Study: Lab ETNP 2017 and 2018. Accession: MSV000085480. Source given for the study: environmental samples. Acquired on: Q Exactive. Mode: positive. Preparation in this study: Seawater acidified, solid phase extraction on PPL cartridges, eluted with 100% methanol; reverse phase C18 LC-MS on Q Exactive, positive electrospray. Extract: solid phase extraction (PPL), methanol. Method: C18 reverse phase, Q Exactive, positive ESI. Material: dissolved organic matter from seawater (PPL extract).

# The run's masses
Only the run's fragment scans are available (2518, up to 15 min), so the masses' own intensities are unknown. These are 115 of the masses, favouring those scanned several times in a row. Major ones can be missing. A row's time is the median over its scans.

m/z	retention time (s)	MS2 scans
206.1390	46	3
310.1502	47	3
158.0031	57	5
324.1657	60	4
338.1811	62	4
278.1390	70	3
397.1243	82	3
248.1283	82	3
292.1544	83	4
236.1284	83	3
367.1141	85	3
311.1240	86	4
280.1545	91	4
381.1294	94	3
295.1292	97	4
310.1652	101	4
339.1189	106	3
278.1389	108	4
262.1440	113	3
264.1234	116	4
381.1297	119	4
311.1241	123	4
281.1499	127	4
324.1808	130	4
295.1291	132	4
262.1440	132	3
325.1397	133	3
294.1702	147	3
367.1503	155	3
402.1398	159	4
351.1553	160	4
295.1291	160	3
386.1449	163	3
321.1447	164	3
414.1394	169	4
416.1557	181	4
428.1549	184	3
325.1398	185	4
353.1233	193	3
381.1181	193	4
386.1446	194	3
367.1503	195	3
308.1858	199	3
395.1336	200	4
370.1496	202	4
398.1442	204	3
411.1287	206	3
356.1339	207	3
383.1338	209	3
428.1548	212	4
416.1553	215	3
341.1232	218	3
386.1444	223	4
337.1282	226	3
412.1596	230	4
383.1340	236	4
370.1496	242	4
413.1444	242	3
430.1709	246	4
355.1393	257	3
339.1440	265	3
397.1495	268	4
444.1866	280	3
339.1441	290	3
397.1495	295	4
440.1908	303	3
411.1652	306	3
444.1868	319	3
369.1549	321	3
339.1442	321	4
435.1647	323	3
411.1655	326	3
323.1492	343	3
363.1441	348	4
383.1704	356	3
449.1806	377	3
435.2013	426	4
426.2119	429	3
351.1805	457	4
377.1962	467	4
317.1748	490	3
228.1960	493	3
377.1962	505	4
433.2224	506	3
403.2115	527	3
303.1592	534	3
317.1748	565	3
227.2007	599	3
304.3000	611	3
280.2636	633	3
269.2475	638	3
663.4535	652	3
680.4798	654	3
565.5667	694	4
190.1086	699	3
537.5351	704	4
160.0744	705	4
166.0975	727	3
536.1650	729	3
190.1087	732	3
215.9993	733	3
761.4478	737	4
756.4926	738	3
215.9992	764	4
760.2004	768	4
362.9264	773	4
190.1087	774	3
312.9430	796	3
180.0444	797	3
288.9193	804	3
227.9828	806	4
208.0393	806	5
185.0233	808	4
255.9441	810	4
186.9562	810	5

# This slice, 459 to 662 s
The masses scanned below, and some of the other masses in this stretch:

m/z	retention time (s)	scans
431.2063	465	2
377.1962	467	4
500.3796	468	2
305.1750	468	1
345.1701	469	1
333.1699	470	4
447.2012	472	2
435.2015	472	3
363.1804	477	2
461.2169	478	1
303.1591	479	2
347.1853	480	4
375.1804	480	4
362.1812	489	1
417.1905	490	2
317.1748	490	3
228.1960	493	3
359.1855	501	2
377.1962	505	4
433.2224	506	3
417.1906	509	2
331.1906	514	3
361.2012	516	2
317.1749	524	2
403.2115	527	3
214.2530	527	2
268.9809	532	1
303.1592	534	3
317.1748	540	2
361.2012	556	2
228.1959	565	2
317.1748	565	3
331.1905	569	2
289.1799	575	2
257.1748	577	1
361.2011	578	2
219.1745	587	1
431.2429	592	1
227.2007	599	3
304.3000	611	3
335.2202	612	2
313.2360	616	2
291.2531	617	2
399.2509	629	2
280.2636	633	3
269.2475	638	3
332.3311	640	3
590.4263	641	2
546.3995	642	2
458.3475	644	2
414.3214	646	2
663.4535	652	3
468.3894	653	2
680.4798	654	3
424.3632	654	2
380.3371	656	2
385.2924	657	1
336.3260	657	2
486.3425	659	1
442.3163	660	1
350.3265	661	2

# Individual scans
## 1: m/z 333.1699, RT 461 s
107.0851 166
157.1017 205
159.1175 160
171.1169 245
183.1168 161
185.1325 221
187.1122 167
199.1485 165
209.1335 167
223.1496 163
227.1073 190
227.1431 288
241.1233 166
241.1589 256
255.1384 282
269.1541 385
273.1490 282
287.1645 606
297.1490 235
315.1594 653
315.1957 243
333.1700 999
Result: Ion formula C19H25O5+; adduct and structure open. Confidence 1.00.
Assigned peaks:
107.0851 C8H11+
157.1017 C12H13+
159.1175 C12H15+
171.1169 C13H15+
183.1168 C14H15+
185.1325 C14H17+
187.1122 C13H15O+
199.1485 C15H19+
209.1335 C16H17+
227.1073 C15H15O2+
227.1431 C16H19O+
241.1233 C16H17O2+
241.1589 C17H21O+
255.1384 C17H19O2+
269.1541 C18H21O2+
273.1490 C17H21O3+
287.1645 C18H23O3+
297.1490 C19H21O3+
315.1594 C19H23O4+
333.1700 C19H25O5+ precursor

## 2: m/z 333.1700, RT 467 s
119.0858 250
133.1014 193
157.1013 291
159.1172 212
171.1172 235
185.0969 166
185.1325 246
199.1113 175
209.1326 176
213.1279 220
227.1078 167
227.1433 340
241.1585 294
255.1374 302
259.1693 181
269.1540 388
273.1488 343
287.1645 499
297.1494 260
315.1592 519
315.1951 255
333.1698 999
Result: Ion formula C19H25O5+; adduct and structure open. Confidence 1.00.
Assigned peaks:
119.0858 C9H11+
133.1014 C10H13+
157.1013 C12H13+
159.1172 C12H15+
171.1172 C13H15+
185.0969 C13H13O+
185.1325 C14H17+
199.1113 C14H15O+
209.1326 C16H17+
213.1279 C15H17O+
227.1078 C15H15O2+
227.1433 C16H19O+
241.1585 C17H21O+
255.1374 C17H19O2+
259.1693 C17H23O2+
269.1540 C18H21O2+
273.1488 C17H21O3+
287.1645 C18H23O3+
297.1494 C19H21O3+
315.1592 C19H23O4+
333.1698 C19H25O5+ precursor

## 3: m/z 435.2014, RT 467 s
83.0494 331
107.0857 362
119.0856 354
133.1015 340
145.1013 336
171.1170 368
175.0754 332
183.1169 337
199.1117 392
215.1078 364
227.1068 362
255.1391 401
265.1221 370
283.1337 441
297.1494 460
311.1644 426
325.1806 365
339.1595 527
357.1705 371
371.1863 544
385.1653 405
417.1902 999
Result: C23H31O8+; most likely C23H30O8 as [M+H]+. No structure assigned. Confidence 0.83.
Assigned peaks:
83.0494 C5H7O+
107.0857 C8H11+
119.0856 C9H11+
133.1015 C10H13+
145.1013 C11H13+
171.1170 C13H15+
175.0754 C11H11O2+
183.1169 C14H15+
199.1117 C14H15O+
215.1078 C14H15O2+
227.1068 C15H15O2+
255.1391 C17H19O2+
283.1337 C18H19O3+
297.1494 C19H21O3+
311.1644 C20H23O3+
325.1806 C21H25O3+
339.1595 C21H23O4+
357.1705 C21H25O5+
371.1863 C22H27O5+
385.1653 C22H25O6+
417.1902 C23H29O7+

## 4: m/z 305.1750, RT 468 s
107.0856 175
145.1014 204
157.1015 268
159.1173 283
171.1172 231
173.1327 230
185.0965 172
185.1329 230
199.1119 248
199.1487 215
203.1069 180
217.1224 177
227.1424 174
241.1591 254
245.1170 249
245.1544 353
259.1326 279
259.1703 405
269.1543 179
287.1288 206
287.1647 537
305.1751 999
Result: Ion formula C18H25O4+; adduct and structure open. Confidence 1.00.
Assigned peaks:
107.0856 C8H11+
145.1014 C11H13+
157.1015 C12H13+
159.1173 C12H15+
171.1172 C13H15+
173.1327 C13H17+
185.0965 C13H13O+
185.1329 C14H17+
199.1119 C14H15O+
199.1487 C15H19+
203.1069 C13H15O2+
217.1224 C14H17O2+
227.1424 C16H19O+
241.1591 C17H21O+
245.1170 C15H17O3+
245.1544 C16H21O2+
259.1326 C16H19O3+
259.1703 C17H23O2+
269.1543 C18H21O2+
287.1647 C18H23O3+
305.1751 C18H25O4+ precursor

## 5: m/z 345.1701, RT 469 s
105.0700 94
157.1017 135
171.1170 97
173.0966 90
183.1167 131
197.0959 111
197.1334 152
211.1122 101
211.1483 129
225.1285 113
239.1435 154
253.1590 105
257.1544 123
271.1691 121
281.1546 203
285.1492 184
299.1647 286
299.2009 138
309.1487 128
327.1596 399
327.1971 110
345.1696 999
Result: Ion formula C20H25O5+; adduct and structure open. Confidence 1.00.
Assigned peaks:
105.0700 C8H9+
157.1017 C12H13+
171.1170 C13H15+
173.0966 C12H13O+
183.1167 C14H15+
197.0959 C14H13O+
197.1334 C15H17+
211.1122 C15H15O+
211.1483 C16H19+
225.1285 C16H17O+
239.1435 C17H19O+
253.1590 C18H21O+
257.1544 C17H21O2+
271.1691 C18H23O2+
281.1546 C19H21O2+
285.1492 C18H21O3+
299.1647 C19H23O3+
309.1487 C20H21O3+
327.1596 C20H23O4+
345.1696 C20H25O5+ precursor

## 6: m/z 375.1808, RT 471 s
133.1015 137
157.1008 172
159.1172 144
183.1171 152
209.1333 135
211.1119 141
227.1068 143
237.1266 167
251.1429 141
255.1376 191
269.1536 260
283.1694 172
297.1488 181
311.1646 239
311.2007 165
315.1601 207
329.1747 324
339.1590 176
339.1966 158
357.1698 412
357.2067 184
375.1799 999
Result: Ion formula C21H27O6+; adduct and structure open. Confidence 0.95.
Assigned peaks:
133.1015 C10H13+
157.1008 C12H13+
159.1172 C12H15+
183.1171 C14H15+
209.1333 C16H17+
211.1119 C15H15O+
227.1068 C15H15O2+
251.1429 C18H19O+
255.1376 C17H19O2+
269.1536 C18H21O2+
283.1694 C19H23O2+
297.1488 C19H21O3+
311.1646 C20H23O3+
315.1601 C19H23O4+
329.1747 C20H25O4+
339.1590 C21H23O4+
357.1698 C21H25O5+
375.1799 C21H27O6+ precursor

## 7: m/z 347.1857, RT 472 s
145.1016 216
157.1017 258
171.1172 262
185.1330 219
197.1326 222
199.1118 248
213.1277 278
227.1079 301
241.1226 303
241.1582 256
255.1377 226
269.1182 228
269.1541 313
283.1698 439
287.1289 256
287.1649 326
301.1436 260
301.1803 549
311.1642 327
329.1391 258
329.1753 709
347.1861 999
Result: Ion formula C20H27O5+; adduct and structure open. Confidence 1.00.
Assigned peaks:
145.1016 C11H13+
157.1017 C12H13+
171.1172 C13H15+
185.1330 C14H17+
197.1326 C15H17+
199.1118 C14H15O+
213.1277 C15H17O+
241.1226 C16H17O2+
241.1582 C17H21O+
255.1377 C17H19O2+
269.1182 C17H17O3+
269.1541 C18H21O2+
283.1698 C19H23O2+
287.1289 C17H19O4+
287.1649 C18H23O3+
301.1436 C18H21O4+
301.1803 C19H25O3+
311.1642 C20H23O3+
329.1753 C20H25O4+
347.1861 C20H27O5+ precursor

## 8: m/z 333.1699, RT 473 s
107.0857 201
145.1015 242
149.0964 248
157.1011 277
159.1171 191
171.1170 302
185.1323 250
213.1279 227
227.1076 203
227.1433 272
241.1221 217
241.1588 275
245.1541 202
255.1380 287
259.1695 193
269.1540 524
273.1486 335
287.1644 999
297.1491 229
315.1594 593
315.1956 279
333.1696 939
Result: Ion formula C19H25O5+; adduct and structure open. Confidence 1.00.
Assigned peaks:
107.0857 C8H11+
145.1015 C11H13+
149.0964 C10H13O+
157.1011 C12H13+
159.1171 C12H15+
171.1170 C13H15+
185.1323 C14H17+
213.1279 C15H17O+
227.1076 C15H15O2+
227.1433 C16H19O+
241.1221 C16H17O2+
241.1588 C17H21O+
245.1541 C16H21O2+
255.1380 C17H19O2+
259.1695 C17H23O2+
269.1540 C18H21O2+
273.1486 C17H21O3+
287.1644 C18H23O3+
297.1491 C19H21O3+
315.1594 C19H23O4+
333.1696 C19H25O5+ precursor

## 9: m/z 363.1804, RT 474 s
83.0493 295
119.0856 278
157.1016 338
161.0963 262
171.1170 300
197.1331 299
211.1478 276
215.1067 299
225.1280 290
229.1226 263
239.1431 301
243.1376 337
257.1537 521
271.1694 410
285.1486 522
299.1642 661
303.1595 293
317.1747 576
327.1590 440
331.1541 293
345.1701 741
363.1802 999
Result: C20H27O6+; most likely C20H26O6 as [M+H]+. No structure assigned. Confidence 0.93.
Assigned peaks:
83.0493 C5H7O+
119.0856 C9H11+
157.1016 C12H13+
161.0963 C11H13O+
171.1170 C13H15+
197.1331 C15H17+
211.1478 C16H19+
215.1067 C14H15O2+
225.1280 C16H17O+
229.1226 C15H17O2+
239.1431 C17H19O+
243.1376 C16H19O2+
257.1537 C17H21O2+
271.1694 C18H23O2+
285.1486 C18H21O3+
299.1642 C19H23O3+
303.1595 C18H23O4+
317.1747 C19H25O4+
327.1590 C20H23O4+
331.1541 C19H23O5+
345.1701 C20H25O5+
363.1802 C20H27O6+ precursor

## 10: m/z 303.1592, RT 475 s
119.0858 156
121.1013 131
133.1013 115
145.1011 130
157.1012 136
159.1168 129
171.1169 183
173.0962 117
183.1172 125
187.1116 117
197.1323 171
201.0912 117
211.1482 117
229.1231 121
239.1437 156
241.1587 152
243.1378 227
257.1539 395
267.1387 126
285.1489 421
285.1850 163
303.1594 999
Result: Ion formula C18H23O4+; adduct and structure open. Confidence 1.00.
Assigned peaks:
119.0858 C9H11+
121.1013 C9H13+
133.1013 C10H13+
145.1011 C11H13+
157.1012 C12H13+
159.1168 C12H15+
171.1169 C13H15+
173.0962 C12H13O+
183.1172 C14H15+
187.1116 C13H15O+
197.1323 C15H17+
201.0912 C13H13O2+
211.1482 C16H19+
229.1231 C15H17O2+
239.1437 C17H19O+
241.1587 C17H21O+
243.1378 C16H19O2+
257.1539 C17H21O2+
267.1387 C18H19O2+
285.1489 C18H21O3+
303.1594 C18H23O4+ precursor

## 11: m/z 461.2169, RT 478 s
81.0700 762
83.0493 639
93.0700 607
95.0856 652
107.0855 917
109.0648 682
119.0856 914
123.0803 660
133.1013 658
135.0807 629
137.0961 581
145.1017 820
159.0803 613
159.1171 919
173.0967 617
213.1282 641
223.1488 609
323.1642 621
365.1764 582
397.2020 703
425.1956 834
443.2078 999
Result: C25H33O8+; most likely C25H32O8 as [M+H]+. No structure assigned. Confidence 0.83.
Assigned peaks:
81.0700 C6H9+
83.0493 C5H7O+
93.0700 C7H9+
95.0856 C7H11+
107.0855 C8H11+
109.0648 C7H9O+
119.0856 C9H11+
123.0803 C8H11O+
133.1013 C10H13+
135.0807 C9H11O+
137.0961 C9H13O+
145.1017 C11H13+
159.0803 C11H11O+
159.1171 C12H15+
173.0967 C12H13O+
213.1282 C15H17O+
223.1488 C17H19+
323.1642 C21H23O3+
397.2020 C24H29O5+
425.1956 C25H29O6+
443.2078 C25H31O7+

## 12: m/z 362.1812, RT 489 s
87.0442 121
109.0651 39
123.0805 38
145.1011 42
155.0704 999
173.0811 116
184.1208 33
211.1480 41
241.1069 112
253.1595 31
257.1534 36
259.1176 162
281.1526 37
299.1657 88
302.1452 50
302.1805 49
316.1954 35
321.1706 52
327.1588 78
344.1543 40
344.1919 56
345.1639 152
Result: C16H28NO8+; most likely C16H24O8 as [M+NH4]+. No structure assigned. Confidence 0.91.
Assigned peaks:
87.0442 C4H7O2+
145.1011 C11H13+
155.0704 C8H11O3+
173.0811 C8H13O4+
241.1069 C12H17O5+
259.1176 C12H19O6+
Candidates for C16H24O8 [M+NH4]+, with the chance of each:
CC1CC(=O)OC(C)CC(=O)OC(C)CC(=O)OC(C)CC(=O)O1, p=53%
none of these, p=47%

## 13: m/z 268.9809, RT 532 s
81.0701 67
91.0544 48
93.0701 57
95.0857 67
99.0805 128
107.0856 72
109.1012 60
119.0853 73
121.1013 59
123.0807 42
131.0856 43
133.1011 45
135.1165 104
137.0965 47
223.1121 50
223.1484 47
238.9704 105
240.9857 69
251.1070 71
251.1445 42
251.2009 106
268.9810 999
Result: Losses from the precursor: CO to 240.9857, CH2O to 238.9704.

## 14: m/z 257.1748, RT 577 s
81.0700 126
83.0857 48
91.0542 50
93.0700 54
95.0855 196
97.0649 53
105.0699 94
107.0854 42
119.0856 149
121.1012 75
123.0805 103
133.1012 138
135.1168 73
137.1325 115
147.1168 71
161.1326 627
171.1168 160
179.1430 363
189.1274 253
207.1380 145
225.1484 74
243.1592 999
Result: Ion formula C14H25O4+; adduct and structure open. Confidence 1.00.
Assigned peaks:
81.0700 C6H9+
83.0857 C6H11+
91.0542 C7H7+
93.0700 C7H9+
95.0855 C7H11+
97.0649 C6H9O+
105.0699 C8H9+
107.0854 C8H11+
119.0856 C9H11+
121.1012 C9H13+
123.0805 C8H11O+
133.1012 C10H13+
135.1168 C10H15+
137.1325 C10H17+
147.1168 C11H15+
161.1326 C12H17+
171.1168 C13H15+
179.1430 C12H19O+
189.1274 C13H17O+
207.1380 C13H19O2+
225.1484 C13H21O3+
243.1592 C13H23O4+

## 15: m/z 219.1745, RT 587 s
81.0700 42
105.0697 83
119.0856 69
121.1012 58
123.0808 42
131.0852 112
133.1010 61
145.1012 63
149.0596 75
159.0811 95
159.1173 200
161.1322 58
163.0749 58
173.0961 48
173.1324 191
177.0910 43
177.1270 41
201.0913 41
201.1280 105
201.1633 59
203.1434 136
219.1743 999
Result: Ion formula C15H23O+; adduct and structure open. Confidence 1.00.
Assigned peaks:
81.0700 C6H9+
105.0697 C8H9+
119.0856 C9H11+
121.1012 C9H13+
123.0808 C8H11O+
131.0852 C10H11+
133.1010 C10H13+
145.1012 C11H13+
159.1173 C12H15+
161.1322 C12H17+
173.1324 C13H17+
177.1270 C12H17O+
201.1633 C15H21+
203.1434 C14H19O+
219.1743 C15H23O+ precursor

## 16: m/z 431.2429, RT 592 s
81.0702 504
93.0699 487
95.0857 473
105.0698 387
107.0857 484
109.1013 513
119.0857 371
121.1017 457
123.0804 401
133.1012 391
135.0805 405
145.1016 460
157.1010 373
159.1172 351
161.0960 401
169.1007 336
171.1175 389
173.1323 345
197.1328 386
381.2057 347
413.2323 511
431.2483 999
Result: Ion formula C25H35O6+; adduct and structure open. Confidence 0.99.
Assigned peaks:
81.0702 C6H9+
93.0699 C7H9+
95.0857 C7H11+
105.0698 C8H9+
107.0857 C8H11+
109.1013 C8H13+
119.0857 C9H11+
121.1017 C9H13+
123.0804 C8H11O+
133.1012 C10H13+
135.0805 C9H11O+
145.1016 C11H13+
157.1010 C12H13+
159.1172 C12H15+
161.0960 C11H13O+
169.1007 C13H13+
171.1175 C13H15+
173.1323 C13H17+
197.1328 C15H17+
381.2057 C24H29O4+
413.2323 C25H33O5+
431.2483 C25H35O6+ precursor

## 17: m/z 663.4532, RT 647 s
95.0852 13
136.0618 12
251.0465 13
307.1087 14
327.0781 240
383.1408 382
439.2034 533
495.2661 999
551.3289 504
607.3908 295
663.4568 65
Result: [M+H]+, C42H63O4P, CC(C)(C)c1ccc(OP(=O)(Oc2ccc(C(C)(C)C)cc2C(C)(C)C)Oc2ccc(C(C)(C)C)cc2C(C)(C)C)c(C(C)(C)C)c1, Tris(2,4-di-tert-butylphenyl)phosphate [level 2].
Assigned peaks:
383.1408 C22H24O4P+
439.2034 C26H32O4P+
495.2661 C30H40O4P+
551.3289 C34H48O4P+
607.3908 C38H56O4P+
663.4568 C42H64O4P+ precursor

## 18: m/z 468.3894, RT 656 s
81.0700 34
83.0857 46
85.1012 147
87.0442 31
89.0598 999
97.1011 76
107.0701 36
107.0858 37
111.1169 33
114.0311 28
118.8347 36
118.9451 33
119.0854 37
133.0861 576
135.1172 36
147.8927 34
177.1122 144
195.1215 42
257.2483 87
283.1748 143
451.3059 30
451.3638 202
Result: C24H54NO7+; most likely C24H50O7 as [M+NH4]+. No structure assigned. Confidence 0.81. Likely class: Organooxygen compounds.
Assigned peaks:
83.0857 C6H11+
85.1012 C6H13+
97.1011 C7H13+
257.2483 C16H33O2+
283.1748 C12H27O7+
451.3638 C24H51O7+
Candidates for C24H50O7 [M+NH4]+, with the chance of each:
Hexaethylene glycol monododecyl ether, CCCCCCCCCCCCOCCOCCOCCOCCOCCOCCO, p=38%
CCCCCCCCCCC(C)OCCOCCOCCOCCOCCOCCO (in silico), p=5%
none of these, p=57%

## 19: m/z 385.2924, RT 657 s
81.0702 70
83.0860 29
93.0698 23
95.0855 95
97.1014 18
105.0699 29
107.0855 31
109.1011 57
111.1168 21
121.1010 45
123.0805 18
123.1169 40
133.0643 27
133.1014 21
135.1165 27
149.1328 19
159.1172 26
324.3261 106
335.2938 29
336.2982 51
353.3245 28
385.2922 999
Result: Ion formula C20H42NaO5+; adduct and structure open. This ion alone may not settle the call. Confidence 0.97.
Assigned peaks:
81.0702 C6H9+
83.0860 C6H11+
93.0698 C7H9+
95.0855 C7H11+
97.1014 C7H13+
105.0699 C8H9+
107.0855 C8H11+
109.1011 C8H13+
111.1168 C8H15+
121.1010 C9H13+
123.0805 C8H11O+
123.1169 C9H15+
133.1014 C10H13+
135.1165 C10H15+
149.1328 C11H17+
159.1172 C12H15+
385.2922 C20H42NaO5+ precursor

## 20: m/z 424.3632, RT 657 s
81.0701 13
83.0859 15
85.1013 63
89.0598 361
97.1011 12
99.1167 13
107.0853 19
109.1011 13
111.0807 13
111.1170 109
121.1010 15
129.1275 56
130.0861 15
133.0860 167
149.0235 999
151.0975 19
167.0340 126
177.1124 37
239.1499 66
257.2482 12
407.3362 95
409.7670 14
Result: Ion formula C22H50NO6+; adduct and structure open.

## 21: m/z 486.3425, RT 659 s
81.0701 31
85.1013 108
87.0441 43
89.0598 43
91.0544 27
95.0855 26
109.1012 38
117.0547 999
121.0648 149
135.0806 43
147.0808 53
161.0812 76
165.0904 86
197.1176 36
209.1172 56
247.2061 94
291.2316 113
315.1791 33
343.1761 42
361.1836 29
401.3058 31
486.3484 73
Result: [M+NH4]+ of C26H44O7; a weak lead is CCCCCCCCCc1ccc(OCCOCCOCCOCCOCC(=O)OC)cc1 or something close to it. Confidence 0.51.
Assigned peaks:
85.1013 C6H13+
87.0441 C4H7O2+
117.0547 C5H9O3+
121.0648 C8H9O+
135.0806 C9H11O+
147.0808 C10H11O+
161.0812 C7H13O4+
165.0904 C10H13O2+
209.1172 C12H17O3+
247.2061 C17H27O+
291.2316 C19H31O2+
343.1761 C17H27O7+
486.3484 C26H48NO7+ precursor

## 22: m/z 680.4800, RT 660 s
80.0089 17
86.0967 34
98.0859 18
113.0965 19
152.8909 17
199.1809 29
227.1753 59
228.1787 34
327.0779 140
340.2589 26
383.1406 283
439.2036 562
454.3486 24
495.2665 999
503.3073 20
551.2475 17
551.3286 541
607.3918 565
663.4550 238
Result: This mass peaks at the same time as that of scan 17, and together they fit one molecule, C42H63O4P, as [M+H]+ there and [M+NH4]+ here. Likely Tris(2,4-di-tert-butylphenyl)phosphate, CC(C)(C)c1ccc(OP(=O)(Oc2ccc(C(C)(C)C)cc2C(C)(C)C)Oc2ccc(C(C)(C)C)cc2C(C)(C)C)c(C(C)(C)C)c1 (C42H63O4P, [M+NH4]+). Confidence 0.83.
Assigned peaks:
327.0779 C18H16O4P+
383.1406 C22H24O4P+
439.2036 C26H32O4P+
495.2665 C30H40O4P+
551.3286 C34H48O4P+
607.3918 C38H56O4P+
663.4550 C42H64O4P+
Candidates for C42H63O4P [M+NH4]+, with the chance of each:
Tris(2,4-di-tert-butylphenyl)phosphate, CC(C)(C)c1ccc(OP(=O)(Oc2ccc(C(C)(C)C)cc2C(C)(C)C)Oc2ccc(C(C)(C)C)cc2C(C)(C)C)c(C(C)(C)C)c1, p=83%
none of these, p=17%

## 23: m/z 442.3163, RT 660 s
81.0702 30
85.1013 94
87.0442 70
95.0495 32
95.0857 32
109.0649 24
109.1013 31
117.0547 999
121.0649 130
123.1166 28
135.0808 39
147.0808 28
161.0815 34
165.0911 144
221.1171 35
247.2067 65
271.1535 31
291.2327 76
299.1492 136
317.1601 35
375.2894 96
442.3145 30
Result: [M+NH4]+ of C24H40O6; a weak lead is CCCCCCCCCc1ccc(OCCOCCOCCOCC(=O)OC)cc1 or something close to it. Confidence 0.52.
Assigned peaks:
85.1013 C6H13+
87.0442 C4H7O2+
117.0547 C5H9O3+
121.0649 C8H9O+
165.0911 C10H13O2+
247.2067 C17H27O+
291.2327 C19H31O2+
299.1492 C15H23O6+
442.3145 C24H44NO6+ precursor
Candidates for C24H40O6 [M+NH4]+, with the chance of each:
CCCCCCCCCc1ccc(OCCOCCOCCOCC(=O)OC)cc1, p=43%
CCCCCCC(C)(C)c1ccc(OCCOCCOCCOCC(=O)OC)cc1 (in silico), p=4%
none of these, p=53%

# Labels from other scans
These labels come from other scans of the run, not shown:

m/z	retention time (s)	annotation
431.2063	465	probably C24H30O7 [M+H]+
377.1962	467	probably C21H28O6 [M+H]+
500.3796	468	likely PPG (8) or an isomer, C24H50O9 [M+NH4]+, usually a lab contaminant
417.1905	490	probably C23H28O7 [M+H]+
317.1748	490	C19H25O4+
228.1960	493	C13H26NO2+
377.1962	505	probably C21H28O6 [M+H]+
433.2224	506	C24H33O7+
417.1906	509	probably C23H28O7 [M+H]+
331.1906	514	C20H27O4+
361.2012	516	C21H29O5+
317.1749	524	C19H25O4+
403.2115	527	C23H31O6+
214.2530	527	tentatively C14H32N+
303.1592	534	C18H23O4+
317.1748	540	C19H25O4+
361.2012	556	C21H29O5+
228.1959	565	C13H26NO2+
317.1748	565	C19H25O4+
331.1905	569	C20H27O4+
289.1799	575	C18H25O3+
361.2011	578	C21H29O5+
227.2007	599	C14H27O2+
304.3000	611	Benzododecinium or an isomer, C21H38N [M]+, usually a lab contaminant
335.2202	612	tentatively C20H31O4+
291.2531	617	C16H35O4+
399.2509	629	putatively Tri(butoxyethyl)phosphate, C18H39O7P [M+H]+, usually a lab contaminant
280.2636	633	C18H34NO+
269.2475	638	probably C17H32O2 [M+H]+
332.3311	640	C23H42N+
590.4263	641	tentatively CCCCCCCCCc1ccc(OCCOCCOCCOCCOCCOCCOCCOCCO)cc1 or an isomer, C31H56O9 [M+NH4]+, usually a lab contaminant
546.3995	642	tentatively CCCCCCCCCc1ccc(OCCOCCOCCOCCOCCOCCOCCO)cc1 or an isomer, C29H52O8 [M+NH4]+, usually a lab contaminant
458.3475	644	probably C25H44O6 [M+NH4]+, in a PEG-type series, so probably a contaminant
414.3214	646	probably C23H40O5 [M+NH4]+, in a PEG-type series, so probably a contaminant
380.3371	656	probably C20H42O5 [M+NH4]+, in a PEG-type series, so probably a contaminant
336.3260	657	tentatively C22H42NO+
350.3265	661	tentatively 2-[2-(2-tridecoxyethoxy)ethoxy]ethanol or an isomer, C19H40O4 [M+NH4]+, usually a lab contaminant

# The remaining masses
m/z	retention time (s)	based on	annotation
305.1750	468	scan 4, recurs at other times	C18H25O4+ (perhaps background, or a peak's tail)
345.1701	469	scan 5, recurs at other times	C20H25O5+ (perhaps background, or a peak's tail)
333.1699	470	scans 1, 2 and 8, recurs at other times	C19H25O5+ (perhaps background, or a peak's tail)
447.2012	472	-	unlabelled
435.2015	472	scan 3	probably C23H30O8 [M+H]+
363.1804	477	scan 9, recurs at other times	probably C20H26O6 [M+H]+ (perhaps background, or a peak's tail)
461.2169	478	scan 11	probably C25H32O8 [M+H]+
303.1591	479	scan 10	C18H23O4+
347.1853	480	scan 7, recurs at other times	C20H27O5+ (perhaps background, or a peak's tail)
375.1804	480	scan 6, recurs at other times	C21H27O6+ (perhaps background, or a peak's tail)
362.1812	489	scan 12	probably C16H24O8 [M+NH4]+
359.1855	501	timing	probably [M+H-H2O]+ of the molecule that gives 377.1962 (C21H28O6)
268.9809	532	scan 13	unlabelled
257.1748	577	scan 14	C14H25O4+
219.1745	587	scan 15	C15H23O+
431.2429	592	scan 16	C25H35O6+
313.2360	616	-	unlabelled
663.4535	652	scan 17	putatively Tris(2,4-di-tert-butylphenyl)phosphate, C42H63O4P [M+H]+, usually a lab contaminant
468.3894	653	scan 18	probably C24H50O7 [M+NH4]+, in a PEG-type series, so probably a contaminant
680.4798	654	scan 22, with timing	probably [M+NH4]+ of the molecule that gives 663.4535 (putatively Tris(2,4-di-tert-butylphenyl)phosphate), usually a lab contaminant
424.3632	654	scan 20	probably C22H50NO6+, in a PEG-type series, so probably a contaminant
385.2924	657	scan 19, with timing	probably [M+Na]+ of the molecule that gives 380.3371 (C20H42O5), in a PEG-type series, so probably a contaminant
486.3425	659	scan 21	tentatively CCCCCCCCCc1ccc(OCCOCCOCCOCCOCC(=O)OC)cc1 or an isomer, C26H44O7 [M+NH4]+, usually a lab contaminant
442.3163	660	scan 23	tentatively CCCCCCCCCc1ccc(OCCOCCOCCOCC(=O)OC)cc1 or an isomer, C24H40O6 [M+NH4]+, usually a lab contaminant

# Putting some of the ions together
- At 505 s, 2 masses probably come from one molecule, C21H28O6: 377.1962 [M+H]+ and 359.1855 [M+H-H2O]+.
- At 652 s, 2 masses probably come from one molecule, putatively Tris(2,4-di-tert-butylphenyl)phosphate (C42H63O4P), usually a lab contaminant: 663.4535 [M+H]+ and 680.4798 [M+NH4]+.
- At 656 s, 2 masses probably come from one molecule, C20H42O5, in a PEG-type series, so probably a contaminant: 380.3371 [M+NH4]+ and 385.2924 [M+Na]+.